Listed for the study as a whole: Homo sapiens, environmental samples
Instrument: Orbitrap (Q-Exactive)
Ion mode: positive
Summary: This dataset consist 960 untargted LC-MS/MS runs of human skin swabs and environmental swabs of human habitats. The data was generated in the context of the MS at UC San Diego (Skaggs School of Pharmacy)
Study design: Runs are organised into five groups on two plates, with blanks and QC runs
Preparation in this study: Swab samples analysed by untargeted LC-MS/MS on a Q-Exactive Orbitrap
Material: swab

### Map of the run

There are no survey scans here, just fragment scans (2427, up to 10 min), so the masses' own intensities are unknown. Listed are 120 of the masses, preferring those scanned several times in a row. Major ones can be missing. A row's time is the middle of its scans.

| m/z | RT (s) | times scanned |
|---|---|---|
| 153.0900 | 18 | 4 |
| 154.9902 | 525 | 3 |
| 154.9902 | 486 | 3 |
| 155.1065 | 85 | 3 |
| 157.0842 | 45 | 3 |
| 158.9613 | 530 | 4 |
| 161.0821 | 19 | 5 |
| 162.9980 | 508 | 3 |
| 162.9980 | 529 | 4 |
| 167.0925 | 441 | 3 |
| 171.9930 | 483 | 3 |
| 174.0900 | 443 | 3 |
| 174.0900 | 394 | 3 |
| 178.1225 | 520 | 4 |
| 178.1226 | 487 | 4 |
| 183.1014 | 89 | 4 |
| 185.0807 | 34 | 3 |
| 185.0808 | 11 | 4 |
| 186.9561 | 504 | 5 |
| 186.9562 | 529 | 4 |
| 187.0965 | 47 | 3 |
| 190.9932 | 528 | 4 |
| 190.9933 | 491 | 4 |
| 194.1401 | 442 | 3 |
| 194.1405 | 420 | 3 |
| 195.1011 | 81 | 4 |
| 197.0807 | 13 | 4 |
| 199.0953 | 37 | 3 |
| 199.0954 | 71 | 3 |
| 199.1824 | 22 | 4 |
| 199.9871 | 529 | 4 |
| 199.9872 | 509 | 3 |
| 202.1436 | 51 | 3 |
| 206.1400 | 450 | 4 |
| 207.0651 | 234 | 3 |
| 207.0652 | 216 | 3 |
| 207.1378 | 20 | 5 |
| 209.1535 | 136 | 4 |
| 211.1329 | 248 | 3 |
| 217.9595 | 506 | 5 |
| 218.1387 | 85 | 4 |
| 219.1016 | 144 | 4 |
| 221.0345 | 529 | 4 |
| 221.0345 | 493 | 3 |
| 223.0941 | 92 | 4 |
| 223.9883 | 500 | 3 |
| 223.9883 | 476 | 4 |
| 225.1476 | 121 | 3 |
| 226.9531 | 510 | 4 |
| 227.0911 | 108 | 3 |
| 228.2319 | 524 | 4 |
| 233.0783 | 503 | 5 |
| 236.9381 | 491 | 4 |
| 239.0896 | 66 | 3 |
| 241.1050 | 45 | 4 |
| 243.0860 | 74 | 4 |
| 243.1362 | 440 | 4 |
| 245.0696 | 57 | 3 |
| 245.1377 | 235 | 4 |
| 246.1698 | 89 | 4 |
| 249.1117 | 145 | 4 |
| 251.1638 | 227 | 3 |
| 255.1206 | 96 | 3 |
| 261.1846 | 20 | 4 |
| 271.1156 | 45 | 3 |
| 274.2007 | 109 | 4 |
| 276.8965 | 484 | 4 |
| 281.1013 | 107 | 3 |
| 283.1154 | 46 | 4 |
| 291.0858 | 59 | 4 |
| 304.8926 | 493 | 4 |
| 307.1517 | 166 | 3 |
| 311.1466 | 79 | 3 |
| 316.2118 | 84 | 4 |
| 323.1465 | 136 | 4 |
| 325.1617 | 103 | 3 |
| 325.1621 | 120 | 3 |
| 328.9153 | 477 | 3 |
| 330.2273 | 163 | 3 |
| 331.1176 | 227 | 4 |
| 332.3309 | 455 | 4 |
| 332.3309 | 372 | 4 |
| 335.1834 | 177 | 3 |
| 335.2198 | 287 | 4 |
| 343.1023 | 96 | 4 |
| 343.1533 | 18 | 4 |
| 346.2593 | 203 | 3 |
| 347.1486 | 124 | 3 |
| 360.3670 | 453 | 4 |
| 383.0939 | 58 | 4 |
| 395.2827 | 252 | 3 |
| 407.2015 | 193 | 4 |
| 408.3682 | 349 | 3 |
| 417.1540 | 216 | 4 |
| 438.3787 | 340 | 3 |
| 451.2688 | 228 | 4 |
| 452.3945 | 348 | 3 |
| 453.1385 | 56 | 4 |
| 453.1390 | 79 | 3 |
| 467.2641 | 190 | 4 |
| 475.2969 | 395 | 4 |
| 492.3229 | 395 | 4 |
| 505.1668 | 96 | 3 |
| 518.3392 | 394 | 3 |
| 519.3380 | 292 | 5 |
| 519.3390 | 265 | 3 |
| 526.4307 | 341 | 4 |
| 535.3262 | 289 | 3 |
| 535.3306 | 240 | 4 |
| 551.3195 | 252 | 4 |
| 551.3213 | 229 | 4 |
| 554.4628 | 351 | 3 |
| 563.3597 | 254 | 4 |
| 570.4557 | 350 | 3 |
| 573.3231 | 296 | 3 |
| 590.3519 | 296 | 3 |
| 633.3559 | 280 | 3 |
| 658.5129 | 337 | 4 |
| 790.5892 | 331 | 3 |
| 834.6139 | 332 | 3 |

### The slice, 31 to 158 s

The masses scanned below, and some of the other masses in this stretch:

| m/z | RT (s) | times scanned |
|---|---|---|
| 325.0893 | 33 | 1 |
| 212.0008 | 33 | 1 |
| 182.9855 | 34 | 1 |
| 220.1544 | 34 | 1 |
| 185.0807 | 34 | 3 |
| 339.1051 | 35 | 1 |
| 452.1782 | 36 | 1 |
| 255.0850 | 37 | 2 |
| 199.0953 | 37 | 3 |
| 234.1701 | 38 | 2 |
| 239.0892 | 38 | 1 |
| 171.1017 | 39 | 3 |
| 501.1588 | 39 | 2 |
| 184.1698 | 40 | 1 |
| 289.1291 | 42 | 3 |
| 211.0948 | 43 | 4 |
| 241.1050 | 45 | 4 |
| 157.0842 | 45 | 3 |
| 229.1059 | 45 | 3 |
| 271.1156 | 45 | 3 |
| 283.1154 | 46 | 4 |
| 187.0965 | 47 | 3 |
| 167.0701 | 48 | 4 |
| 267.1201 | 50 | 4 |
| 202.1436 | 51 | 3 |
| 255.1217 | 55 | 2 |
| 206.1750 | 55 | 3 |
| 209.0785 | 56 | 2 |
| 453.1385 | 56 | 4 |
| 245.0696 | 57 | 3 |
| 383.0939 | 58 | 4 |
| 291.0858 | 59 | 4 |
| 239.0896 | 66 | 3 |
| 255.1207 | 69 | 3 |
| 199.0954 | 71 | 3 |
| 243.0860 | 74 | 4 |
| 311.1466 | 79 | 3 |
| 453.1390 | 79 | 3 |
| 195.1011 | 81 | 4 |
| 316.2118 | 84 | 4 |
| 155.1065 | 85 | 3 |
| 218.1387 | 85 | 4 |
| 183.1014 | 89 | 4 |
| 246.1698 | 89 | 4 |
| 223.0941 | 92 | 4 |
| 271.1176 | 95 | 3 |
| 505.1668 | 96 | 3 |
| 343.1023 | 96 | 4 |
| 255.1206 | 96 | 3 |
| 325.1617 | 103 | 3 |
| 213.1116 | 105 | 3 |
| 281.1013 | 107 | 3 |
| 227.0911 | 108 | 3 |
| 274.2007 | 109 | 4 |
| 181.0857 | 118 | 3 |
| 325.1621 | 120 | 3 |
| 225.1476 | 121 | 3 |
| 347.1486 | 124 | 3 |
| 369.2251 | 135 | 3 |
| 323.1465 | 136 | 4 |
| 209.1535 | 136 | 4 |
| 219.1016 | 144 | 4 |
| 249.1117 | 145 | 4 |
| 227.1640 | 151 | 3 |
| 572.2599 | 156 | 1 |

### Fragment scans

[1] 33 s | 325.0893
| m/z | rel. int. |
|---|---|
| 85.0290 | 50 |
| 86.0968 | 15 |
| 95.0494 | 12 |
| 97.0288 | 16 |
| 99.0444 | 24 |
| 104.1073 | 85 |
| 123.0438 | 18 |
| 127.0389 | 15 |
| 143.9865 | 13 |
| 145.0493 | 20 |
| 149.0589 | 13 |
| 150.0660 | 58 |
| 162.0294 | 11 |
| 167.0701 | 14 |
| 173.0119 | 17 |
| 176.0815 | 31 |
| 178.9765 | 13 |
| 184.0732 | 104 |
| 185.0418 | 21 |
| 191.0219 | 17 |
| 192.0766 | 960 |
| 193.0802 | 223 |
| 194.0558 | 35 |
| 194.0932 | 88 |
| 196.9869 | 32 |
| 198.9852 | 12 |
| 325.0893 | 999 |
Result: Best ion formula, uncertain: C13H18NaO8+.
Peaks: 325.0893 = C13H18NaO8+ precursor; 85.0290 = C4H5O2+

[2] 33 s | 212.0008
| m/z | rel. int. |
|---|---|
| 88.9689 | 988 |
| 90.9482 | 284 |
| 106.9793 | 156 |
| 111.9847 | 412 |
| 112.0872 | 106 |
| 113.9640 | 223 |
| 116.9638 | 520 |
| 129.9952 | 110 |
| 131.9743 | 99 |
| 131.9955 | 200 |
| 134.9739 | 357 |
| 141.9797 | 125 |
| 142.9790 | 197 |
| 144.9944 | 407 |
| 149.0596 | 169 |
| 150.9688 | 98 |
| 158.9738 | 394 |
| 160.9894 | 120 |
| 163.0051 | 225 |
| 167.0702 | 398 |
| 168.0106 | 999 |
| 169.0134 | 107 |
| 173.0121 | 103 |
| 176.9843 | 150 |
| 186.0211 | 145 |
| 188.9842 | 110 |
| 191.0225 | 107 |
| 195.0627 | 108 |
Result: Likely iron adduct ion: FeC7H10NO3+.

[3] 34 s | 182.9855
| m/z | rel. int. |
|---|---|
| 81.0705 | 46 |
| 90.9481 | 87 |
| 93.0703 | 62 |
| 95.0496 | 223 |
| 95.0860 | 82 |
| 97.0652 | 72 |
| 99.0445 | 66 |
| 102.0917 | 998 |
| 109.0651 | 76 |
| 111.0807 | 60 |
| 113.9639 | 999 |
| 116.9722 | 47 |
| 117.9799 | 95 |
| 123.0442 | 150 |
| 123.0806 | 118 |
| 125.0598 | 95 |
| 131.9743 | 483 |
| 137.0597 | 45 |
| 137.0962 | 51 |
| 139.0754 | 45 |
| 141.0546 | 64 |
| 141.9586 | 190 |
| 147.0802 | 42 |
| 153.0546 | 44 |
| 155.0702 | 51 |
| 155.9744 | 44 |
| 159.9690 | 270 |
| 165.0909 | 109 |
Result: Likely iron adduct ion: FeC5H7N2O2+.

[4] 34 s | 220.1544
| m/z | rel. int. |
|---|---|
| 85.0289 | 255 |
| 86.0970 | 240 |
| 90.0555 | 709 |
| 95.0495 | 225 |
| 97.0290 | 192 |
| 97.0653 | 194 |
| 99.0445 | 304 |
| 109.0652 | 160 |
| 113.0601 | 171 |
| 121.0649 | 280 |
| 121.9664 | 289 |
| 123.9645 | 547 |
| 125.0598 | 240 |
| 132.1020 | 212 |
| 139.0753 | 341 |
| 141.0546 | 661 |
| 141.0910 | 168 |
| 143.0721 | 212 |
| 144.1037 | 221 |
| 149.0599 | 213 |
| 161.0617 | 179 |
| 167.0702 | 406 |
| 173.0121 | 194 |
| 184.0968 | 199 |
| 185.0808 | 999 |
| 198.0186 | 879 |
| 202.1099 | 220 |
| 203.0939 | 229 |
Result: Best ion formula, uncertain: C10H22NO4+. A better scan would help confirm this. Much of the strong signal is not assigned to this ion.

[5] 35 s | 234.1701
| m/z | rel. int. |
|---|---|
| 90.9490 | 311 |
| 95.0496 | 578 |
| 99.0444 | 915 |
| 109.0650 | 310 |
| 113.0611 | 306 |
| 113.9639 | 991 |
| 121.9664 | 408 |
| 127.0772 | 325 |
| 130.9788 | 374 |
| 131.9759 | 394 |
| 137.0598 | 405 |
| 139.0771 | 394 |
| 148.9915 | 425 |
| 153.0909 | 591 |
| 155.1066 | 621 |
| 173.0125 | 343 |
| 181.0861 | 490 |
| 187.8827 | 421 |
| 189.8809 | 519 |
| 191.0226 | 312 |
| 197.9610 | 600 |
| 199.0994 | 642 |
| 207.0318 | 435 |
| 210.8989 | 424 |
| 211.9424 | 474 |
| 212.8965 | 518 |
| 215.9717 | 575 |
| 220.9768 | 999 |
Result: Best ion formula, uncertain: C11H24NO4+. A better scan would help confirm this. Much of the strong signal is not assigned to this ion.

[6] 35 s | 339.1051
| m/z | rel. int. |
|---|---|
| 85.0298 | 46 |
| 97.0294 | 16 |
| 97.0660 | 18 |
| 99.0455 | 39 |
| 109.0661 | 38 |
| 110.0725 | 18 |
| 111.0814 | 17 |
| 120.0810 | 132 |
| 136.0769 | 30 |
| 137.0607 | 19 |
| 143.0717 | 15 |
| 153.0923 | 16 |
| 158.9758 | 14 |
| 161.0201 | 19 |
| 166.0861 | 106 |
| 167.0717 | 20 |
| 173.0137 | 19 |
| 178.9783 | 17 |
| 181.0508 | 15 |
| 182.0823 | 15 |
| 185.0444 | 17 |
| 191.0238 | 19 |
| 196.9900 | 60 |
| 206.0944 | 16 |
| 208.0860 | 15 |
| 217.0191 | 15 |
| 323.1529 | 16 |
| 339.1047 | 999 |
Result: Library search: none. Formula: undetermined. By mass alone: 120.0810 C8H10N+. Possible markers: 120.0810 (phenylalanine immonium).

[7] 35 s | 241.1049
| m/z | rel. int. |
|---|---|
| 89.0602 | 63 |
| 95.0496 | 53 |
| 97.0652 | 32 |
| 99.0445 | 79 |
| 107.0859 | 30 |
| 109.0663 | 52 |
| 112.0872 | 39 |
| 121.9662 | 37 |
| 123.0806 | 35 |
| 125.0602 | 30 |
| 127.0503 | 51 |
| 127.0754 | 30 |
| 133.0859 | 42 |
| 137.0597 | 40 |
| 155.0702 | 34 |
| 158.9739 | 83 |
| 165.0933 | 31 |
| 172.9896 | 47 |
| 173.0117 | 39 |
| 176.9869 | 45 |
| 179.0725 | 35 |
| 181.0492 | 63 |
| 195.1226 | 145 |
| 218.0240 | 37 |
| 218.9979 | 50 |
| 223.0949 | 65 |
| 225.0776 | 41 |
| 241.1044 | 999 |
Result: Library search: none. Formula: undetermined. Neutral losses: H2O to 223.0949. By mass alone: 127.0754 C7H11O2+, 112.0872 C5H10N3+, 99.0445 C5H7O2+, 97.0652 C6H9O+, 89.0602 C4H9O2+. Possible markers: 89.0602 (polyethylene glycol unit).

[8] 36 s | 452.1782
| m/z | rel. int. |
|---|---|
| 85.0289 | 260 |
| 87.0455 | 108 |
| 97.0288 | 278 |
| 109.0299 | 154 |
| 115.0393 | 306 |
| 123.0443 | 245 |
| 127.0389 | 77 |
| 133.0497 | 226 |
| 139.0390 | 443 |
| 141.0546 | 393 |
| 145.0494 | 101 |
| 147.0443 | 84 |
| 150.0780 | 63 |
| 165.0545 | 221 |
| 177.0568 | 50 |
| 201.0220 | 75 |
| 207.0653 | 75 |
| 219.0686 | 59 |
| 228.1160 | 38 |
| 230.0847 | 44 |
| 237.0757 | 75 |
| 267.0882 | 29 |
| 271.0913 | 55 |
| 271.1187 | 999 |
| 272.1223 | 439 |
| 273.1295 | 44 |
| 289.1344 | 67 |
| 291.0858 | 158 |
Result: Tentatively COc1cc(OC2OC(COC3OCC(O)(CO)C3O)C(O)C(O)C2O)ccc1O or a related isomer (C18H26O12, [M+NH4]+).
Peaks: 291.0858 = C15H15O6+; 271.1187 = C13H19O6+ loss of C5H11NO6; 237.0757 = C12H13O5+; 207.0653 = C11H11O4+; 165.0545 = C9H9O3+; 147.0443 = C9H7O2+; 145.0494 = C6H9O4+; 141.0546 = C7H9O3+; 139.0390 = C7H7O3+; 133.0497 = C5H9O4+; 127.0389 = C6H7O3+; 123.0443 = C7H7O2+; 115.0393 = C5H7O3+; 97.0288 = C5H5O2+; 85.0289 = C4H5O2+

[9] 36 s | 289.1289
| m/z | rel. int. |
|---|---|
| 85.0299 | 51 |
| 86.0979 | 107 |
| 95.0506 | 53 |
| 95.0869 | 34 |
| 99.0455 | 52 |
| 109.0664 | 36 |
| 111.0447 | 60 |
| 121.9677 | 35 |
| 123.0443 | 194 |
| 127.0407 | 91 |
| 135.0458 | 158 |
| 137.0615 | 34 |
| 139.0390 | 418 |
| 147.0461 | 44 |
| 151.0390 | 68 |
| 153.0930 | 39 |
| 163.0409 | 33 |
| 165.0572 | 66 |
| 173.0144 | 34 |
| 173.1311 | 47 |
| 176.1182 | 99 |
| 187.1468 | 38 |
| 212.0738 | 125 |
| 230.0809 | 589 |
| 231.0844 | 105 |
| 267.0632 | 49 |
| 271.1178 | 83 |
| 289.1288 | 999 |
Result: Likely formula C14H16N4O3 ([M+H]+, ion C14H17N4O3+). A better scan would help confirm this.
Peaks: 289.1288 = C14H17N4O3+ precursor; 230.0809 = C13H12NO3+ loss of CH5N3; 176.1182 = C10H14N3+ loss of C4H3NO3; 165.0572 = C12H7N+•; 151.0390 = C8H7O3+ loss of C6H10N4; 139.0390 = C7H7O3+ loss of C7H10N4; 127.0407 = C9H5N+•; 123.0443 = C7H7O2+ loss of C7H10N4O; 111.0447 = C6H7O2+ loss of C8H10N4O

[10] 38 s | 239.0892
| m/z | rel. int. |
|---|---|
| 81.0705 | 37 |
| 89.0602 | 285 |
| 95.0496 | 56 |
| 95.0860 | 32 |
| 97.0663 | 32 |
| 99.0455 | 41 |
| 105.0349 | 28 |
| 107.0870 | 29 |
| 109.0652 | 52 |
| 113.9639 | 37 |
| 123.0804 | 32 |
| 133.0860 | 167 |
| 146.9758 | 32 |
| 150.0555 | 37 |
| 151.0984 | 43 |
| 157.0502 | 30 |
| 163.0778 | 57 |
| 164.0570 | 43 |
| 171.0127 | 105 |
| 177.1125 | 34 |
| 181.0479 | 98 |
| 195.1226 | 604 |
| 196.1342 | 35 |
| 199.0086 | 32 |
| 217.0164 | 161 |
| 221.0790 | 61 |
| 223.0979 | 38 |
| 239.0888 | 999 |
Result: Best ion formula, uncertain: C10H16NaO5+. A better scan would help confirm this.

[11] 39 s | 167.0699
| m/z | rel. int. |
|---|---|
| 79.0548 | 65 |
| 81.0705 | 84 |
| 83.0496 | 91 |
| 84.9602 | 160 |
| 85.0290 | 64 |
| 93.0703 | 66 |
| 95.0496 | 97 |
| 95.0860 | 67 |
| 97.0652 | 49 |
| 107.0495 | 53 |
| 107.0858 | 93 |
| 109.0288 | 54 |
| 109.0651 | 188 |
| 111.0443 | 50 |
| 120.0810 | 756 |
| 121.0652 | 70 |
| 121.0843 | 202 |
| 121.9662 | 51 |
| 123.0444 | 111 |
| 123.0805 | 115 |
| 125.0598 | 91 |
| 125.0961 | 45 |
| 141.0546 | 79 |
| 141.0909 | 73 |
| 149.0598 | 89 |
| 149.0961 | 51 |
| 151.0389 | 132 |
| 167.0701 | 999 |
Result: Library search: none. Formula: undetermined. Neutral losses: H2O to 149.0598, C2H2O to 125.0598, C3H2O3 to 81.0705. By mass alone: 141.0546 C7H9O3+, 125.0598 C7H9O2+, 123.0444 C7H7O2+, 121.0652 C8H9O+, 111.0443 C6H7O2+, 109.0651 C7H9O+, 109.0288 C6H5O2+, 107.0858 C8H11+, 107.0495 C7H7O+, 97.0652 C6H9O+, 95.0860 C7H11+, 95.0496 C6H7O+, 93.0703 C7H9+, 85.0290 C4H5O2+, 83.0496 C5H7O+, 81.0705 C6H9+, 79.0548 C6H7+.

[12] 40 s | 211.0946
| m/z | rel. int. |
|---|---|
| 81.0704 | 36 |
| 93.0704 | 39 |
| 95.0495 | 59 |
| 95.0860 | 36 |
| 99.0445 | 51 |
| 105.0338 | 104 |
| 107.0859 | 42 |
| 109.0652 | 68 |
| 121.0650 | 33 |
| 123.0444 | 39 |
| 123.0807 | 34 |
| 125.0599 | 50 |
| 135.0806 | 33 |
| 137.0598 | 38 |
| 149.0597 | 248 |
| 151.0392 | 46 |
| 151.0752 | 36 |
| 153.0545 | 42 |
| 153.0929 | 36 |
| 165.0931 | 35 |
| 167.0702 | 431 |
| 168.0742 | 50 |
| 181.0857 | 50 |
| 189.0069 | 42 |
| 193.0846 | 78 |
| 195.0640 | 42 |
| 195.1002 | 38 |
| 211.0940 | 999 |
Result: Best ion formula, uncertain: C9H16NaO4+. A better scan would help confirm this.

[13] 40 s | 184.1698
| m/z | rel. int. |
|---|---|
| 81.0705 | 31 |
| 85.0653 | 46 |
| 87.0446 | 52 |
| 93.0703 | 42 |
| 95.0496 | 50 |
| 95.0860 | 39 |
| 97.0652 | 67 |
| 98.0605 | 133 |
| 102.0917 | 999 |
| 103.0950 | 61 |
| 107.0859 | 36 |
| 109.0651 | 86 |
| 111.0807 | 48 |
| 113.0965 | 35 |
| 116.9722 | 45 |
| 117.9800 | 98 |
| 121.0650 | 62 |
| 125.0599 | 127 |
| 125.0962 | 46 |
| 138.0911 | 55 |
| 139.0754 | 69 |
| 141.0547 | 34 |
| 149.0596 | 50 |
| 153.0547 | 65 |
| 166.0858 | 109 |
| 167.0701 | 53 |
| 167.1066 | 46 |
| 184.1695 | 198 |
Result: Likely formula C11H21NO ([M+H]+, ion C11H22NO+).
Peaks: 184.1695 = C11H22NO+ precursor; 111.0807 = C7H11O+ loss of C4H11N; 102.0917 = C5H12NO+ loss of C6H10; 98.0605 = C5H8NO+ loss of C6H14; 97.0652 = C6H9O+ loss of C5H13N; 95.0496 = C6H7O+; 93.0703 = C7H9+; 85.0653 = C5H9O+ loss of C6H13N

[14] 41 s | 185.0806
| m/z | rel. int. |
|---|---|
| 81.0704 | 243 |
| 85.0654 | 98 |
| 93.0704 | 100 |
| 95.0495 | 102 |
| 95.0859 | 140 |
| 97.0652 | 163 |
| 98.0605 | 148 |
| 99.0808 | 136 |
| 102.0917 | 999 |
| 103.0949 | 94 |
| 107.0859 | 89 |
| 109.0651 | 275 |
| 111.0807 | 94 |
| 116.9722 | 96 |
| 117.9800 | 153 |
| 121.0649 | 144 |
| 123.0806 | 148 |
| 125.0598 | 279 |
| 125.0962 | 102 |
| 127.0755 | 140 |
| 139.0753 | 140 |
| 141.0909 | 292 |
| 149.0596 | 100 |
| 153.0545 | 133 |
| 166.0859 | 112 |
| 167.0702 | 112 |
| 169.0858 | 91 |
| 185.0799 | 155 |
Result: Likely formula C9H12O4 ([M+H]+, ion C9H13O4+).
Structure candidates for C9H12O4 [M+H]+, most likely first: Vanylglycol, COc1cc(C(O)CO)ccc1O, p=0.16; other, p=0.84
Peaks: 185.0799 = C9H13O4+ precursor; 167.0702 = C9H11O3+ loss of H2O; 153.0545 = C8H9O3+ loss of CH4O; 149.0596 = C9H9O2+ loss of 2 H2O; 141.0909 = C8H13O2+ loss of CO2; 139.0753 = C8H11O2+ loss of CH2O2; 127.0755 = C7H11O2+ loss of C2H2O2; 125.0598 = C7H9O2+ loss of C2H4O2; 121.0649 = C8H9O+ loss of CH2O2 + H2O; 111.0807 = C7H11O+ loss of C2H2O3; 109.0651 = C7H9O+ loss of C2H4O3; 107.0859 = C8H11+ loss of CH2O4; 99.0808 = C6H11O+ loss of C3H2O3; 97.0652 = C6H9O+ loss of C3H4O3; 95.0859 = C7H11+ loss of C2H2O4; 95.0495 = C6H7O+ loss of C3H6O3; 93.0704 = C7H9+ loss of C2H4O4; 85.0654 = C5H9O+ loss of C4H4O3; 81.0704 = C6H9+ loss of C3H4O4

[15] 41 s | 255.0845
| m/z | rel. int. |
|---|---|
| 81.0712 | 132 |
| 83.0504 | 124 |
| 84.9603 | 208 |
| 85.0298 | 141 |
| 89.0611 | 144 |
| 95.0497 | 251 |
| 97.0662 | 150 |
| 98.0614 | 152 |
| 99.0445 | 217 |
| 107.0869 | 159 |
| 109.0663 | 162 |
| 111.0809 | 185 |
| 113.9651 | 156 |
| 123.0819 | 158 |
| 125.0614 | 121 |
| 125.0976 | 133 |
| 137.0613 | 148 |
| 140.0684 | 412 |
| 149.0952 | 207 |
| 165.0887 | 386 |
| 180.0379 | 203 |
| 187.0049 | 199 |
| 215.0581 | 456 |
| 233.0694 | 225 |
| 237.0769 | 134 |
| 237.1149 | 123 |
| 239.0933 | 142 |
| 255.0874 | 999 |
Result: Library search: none. Formula: undetermined. By mass alone: 111.0809 C7H11O+, 99.0445 C5H7O2+, 95.0497 C6H7O+.

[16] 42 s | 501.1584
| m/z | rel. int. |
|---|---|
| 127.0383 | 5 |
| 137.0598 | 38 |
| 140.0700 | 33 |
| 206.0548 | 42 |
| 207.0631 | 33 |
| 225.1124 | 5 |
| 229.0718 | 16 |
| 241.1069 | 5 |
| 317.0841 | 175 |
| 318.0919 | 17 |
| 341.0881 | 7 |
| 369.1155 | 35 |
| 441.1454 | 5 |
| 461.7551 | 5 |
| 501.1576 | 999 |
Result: Tentatively COc1cc(OC)c(OC2OC(COC3OCC(O)(CO)C3O)C(O)C(O)C2O)c(OC)c1 or a related isomer (C20H30O13, [M+Na]+). Class: Organooxygen compounds.
Peaks: 501.1576 = C20H30NaO13+ precursor; 369.1155 = C15H22NaO9+ loss of C5H8O4; 317.0841 = C11H18NaO9+ loss of C9H12O4; 207.0631 = C9H12NaO4+; 206.0548 = C9H11NaO4+•; 137.0598 = C8H9O2+

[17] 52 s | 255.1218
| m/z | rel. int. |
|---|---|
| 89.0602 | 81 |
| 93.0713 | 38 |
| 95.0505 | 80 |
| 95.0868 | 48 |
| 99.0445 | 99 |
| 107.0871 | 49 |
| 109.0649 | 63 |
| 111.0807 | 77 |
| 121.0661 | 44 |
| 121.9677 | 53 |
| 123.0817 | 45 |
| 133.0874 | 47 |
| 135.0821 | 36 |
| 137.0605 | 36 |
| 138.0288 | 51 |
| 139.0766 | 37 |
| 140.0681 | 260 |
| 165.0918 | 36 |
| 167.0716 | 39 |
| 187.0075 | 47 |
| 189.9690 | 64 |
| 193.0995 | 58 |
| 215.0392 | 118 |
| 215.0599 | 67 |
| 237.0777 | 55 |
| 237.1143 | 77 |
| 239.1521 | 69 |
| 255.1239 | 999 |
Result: Best ion formula, uncertain: C13H19O5+. Another ion of the same compound would help confirm this.

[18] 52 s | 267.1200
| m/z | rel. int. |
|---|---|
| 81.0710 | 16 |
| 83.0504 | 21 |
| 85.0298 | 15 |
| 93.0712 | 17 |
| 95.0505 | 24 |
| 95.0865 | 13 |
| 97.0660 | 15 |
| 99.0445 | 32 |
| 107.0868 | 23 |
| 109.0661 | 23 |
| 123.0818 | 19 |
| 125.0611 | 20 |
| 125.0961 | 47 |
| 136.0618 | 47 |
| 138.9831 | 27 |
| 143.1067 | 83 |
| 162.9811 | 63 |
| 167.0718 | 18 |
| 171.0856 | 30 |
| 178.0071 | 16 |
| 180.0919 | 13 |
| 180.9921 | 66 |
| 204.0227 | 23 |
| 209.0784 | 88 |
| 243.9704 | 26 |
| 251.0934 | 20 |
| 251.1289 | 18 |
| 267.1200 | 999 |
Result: Likely formula C12H20O5 ([M+Na]+, ion C12H20NaO5+).

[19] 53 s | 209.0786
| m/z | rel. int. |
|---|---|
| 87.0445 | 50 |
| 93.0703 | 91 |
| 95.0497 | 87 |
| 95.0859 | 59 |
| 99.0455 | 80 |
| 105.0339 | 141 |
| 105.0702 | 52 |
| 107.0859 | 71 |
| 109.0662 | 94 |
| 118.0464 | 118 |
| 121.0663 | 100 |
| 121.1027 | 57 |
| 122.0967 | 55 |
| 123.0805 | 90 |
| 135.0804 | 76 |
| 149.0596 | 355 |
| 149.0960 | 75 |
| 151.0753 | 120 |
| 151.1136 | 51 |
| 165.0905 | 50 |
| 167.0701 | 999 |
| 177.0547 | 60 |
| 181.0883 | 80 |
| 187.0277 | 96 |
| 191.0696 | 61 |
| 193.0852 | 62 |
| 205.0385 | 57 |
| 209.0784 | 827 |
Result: Best ion formula, uncertain: C9H14NaO4+. A better scan would help confirm this.
Peaks: 209.0784 = C9H14NaO4+ precursor; 167.0701 = C9H11O3+; 151.0753 = C9H11O2+; 149.0596 = C9H9O2+; 107.0859 = C8H11+ loss of CH3NaO4; 105.0702 = C8H9+; 105.0339 = C7H5O+; 95.0859 = C7H11+ loss of C2H3NaO4; 95.0497 = C6H7O+ loss of C3H7NaO3; 93.0703 = C7H9+ loss of C2H5NaO4; 87.0445 = C4H7O2+ loss of C5H7NaO2

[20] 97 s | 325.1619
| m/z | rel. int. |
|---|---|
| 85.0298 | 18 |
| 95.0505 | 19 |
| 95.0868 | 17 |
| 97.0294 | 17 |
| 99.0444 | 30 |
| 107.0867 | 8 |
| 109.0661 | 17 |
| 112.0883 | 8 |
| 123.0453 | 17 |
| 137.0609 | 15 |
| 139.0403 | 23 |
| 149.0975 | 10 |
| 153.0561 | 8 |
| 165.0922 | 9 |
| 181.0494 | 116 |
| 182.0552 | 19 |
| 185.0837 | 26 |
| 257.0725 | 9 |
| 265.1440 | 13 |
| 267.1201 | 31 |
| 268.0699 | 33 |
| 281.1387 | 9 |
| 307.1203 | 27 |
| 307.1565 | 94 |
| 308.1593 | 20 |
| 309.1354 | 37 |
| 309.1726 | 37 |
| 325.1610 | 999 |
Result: Likely formula C15H26O6 ([M+Na]+, ion C15H26NaO6+).

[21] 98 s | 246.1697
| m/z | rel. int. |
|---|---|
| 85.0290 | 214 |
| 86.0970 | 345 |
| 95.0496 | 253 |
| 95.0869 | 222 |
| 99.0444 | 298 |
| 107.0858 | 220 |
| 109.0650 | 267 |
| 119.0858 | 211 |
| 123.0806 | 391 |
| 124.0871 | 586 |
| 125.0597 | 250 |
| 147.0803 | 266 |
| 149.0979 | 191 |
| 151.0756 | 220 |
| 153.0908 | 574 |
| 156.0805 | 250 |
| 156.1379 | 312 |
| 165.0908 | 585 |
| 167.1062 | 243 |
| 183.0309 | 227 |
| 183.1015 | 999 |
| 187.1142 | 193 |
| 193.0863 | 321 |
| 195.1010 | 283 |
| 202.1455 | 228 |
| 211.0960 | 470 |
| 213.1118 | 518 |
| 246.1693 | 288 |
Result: Composition C12H24NO4+; not identified further.

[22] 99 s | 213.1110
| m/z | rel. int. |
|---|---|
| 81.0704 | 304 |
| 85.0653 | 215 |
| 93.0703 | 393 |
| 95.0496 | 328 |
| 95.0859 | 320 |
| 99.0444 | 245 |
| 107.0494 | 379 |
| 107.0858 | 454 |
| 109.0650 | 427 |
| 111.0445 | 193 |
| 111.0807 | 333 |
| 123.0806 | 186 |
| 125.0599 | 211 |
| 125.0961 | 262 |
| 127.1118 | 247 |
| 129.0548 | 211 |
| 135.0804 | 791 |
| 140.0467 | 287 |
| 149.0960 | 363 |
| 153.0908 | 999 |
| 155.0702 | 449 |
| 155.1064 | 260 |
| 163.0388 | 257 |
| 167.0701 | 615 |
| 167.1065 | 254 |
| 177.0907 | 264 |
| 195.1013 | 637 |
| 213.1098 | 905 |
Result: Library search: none. Candidate ion formulas, none certain: C11H17O4+ 0.89. Under C11H17O4+: fragment formulas: 195.1013 C11H15O3+, 177.0907 C11H13O2+, 167.1065 C10H15O2+, 167.0701 C9H11O3+, 155.1064 C9H15O2+, 155.0702 C8H11O3+, 129.0548 C6H9O3+, 127.1118 C8H15O+, 125.0599 C7H9O2+, 111.0807 C7H11O+, 111.0445 C6H7O2+, 109.0650 C7H9O+, 107.0858 C8H11+, 107.0494 C7H7O+, 99.0444 C5H7O2+, 95.0859 C7H11+, 95.0496 C6H7O+, 93.0703 C7H9+, 85.0653 C5H9O+, 81.0704 C6H9+. Neutral losses: H2O to 195.1013, 2 H2O to 177.0907, CH2O2 to 167.1065, C2H6O to 167.0701.

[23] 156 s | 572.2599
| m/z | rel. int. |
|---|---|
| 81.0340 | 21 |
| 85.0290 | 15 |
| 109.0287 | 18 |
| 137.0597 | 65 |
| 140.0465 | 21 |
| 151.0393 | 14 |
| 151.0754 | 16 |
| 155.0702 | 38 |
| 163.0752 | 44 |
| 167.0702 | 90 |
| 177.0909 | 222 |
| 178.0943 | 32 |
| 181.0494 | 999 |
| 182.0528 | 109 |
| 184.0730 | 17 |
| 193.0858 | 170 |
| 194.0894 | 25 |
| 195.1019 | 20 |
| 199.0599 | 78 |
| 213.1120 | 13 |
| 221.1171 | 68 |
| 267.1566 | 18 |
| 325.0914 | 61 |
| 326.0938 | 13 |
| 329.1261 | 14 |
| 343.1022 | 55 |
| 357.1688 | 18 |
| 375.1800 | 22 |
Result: Best ion formula, uncertain: C27H40NO12+. The selected precursor is its M+2 isotope peak.

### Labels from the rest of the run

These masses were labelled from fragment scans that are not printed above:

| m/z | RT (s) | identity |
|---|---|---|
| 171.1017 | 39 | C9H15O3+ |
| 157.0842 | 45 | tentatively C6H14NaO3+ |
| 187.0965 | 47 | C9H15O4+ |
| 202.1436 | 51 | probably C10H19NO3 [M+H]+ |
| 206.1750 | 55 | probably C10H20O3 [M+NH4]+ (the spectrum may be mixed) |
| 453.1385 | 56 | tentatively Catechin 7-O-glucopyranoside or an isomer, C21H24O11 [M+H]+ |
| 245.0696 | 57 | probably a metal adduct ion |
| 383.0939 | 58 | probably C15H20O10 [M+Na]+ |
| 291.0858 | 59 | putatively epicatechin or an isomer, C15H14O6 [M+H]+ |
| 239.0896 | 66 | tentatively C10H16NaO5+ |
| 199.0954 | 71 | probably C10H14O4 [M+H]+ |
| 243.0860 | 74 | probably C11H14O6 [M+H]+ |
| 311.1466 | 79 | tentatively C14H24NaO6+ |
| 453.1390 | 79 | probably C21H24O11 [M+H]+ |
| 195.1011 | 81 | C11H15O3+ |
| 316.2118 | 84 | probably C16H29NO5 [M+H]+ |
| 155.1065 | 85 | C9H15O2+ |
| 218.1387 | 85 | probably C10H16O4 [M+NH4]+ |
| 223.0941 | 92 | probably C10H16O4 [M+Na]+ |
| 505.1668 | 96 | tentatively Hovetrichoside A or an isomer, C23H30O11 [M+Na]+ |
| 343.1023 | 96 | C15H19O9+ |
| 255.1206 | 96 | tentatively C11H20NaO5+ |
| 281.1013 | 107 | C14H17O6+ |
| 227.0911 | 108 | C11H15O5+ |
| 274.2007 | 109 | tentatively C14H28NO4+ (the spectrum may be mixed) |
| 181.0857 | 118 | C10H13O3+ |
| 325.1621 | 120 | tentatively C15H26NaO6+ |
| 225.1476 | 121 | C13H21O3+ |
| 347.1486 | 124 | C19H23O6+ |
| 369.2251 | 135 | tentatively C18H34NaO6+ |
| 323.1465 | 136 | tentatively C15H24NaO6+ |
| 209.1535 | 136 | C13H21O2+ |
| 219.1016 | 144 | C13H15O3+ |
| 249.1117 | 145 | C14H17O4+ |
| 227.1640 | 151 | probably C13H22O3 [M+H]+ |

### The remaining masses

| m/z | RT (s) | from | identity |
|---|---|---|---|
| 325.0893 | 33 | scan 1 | tentatively C13H18NaO8+ |
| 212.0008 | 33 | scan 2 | probably an iron adduct ion |
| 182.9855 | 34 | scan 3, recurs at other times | probably an iron adduct ion (perhaps background, or a peak's tail) |
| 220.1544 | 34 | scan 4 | tentatively C10H22NO4+ (the spectrum may be mixed) |
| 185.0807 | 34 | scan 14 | probably C9H12O4 [M+H]+ |
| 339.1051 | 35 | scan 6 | not assigned |
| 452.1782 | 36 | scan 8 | tentatively COc1cc(OC2OC(COC3OCC(O)(CO)C3O)C(O)C(O)C2O)ccc1O or an isomer, C18H26O12 [M+NH4]+ |
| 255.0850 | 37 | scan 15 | not assigned |
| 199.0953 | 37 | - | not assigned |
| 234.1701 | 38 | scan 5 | tentatively C11H24NO4+ (the spectrum may be mixed) |
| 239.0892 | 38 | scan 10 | tentatively C10H16NaO5+ |
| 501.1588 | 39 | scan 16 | tentatively COc1cc(OC)c(OC2OC(COC3OCC(O)(CO)C3O)C(O)C(O)C2O)c(OC)c1 or an isomer, C20H30O13 [M+Na]+ |
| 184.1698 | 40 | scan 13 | probably C11H21NO [M+H]+ |
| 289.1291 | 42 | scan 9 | probably C14H16N4O3 [M+H]+ |
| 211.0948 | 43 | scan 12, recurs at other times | tentatively C9H16NaO4+ (perhaps background, or a peak's tail) |
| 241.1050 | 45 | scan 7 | not assigned |
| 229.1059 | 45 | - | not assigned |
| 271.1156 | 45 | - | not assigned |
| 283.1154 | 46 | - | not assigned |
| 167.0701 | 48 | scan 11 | not assigned |
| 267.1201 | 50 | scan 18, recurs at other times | probably C12H20O5 [M+Na]+ (perhaps background, or a peak's tail) |
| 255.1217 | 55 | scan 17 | tentatively C13H19O5+ |
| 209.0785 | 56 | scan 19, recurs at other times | tentatively C9H14NaO4+ (perhaps background, or a peak's tail) |
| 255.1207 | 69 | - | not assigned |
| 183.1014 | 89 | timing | probably [M+H-H2O]+ of the molecule that gives 218.1387 (C10H16O4) |
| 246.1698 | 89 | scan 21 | probably C12H24NO4+ |
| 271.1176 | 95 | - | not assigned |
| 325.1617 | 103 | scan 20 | probably C15H26O6 [M+Na]+ |
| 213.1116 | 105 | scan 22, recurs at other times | not assigned (perhaps background, or a peak's tail) |
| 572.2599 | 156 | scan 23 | perhaps an isotope peak of C27H40NO12+ |

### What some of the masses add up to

- At 85 s, 2 masses probably come from one molecule, C10H16O4: 218.1387 [M+NH4]+ and 183.1014 [M+H-H2O]+.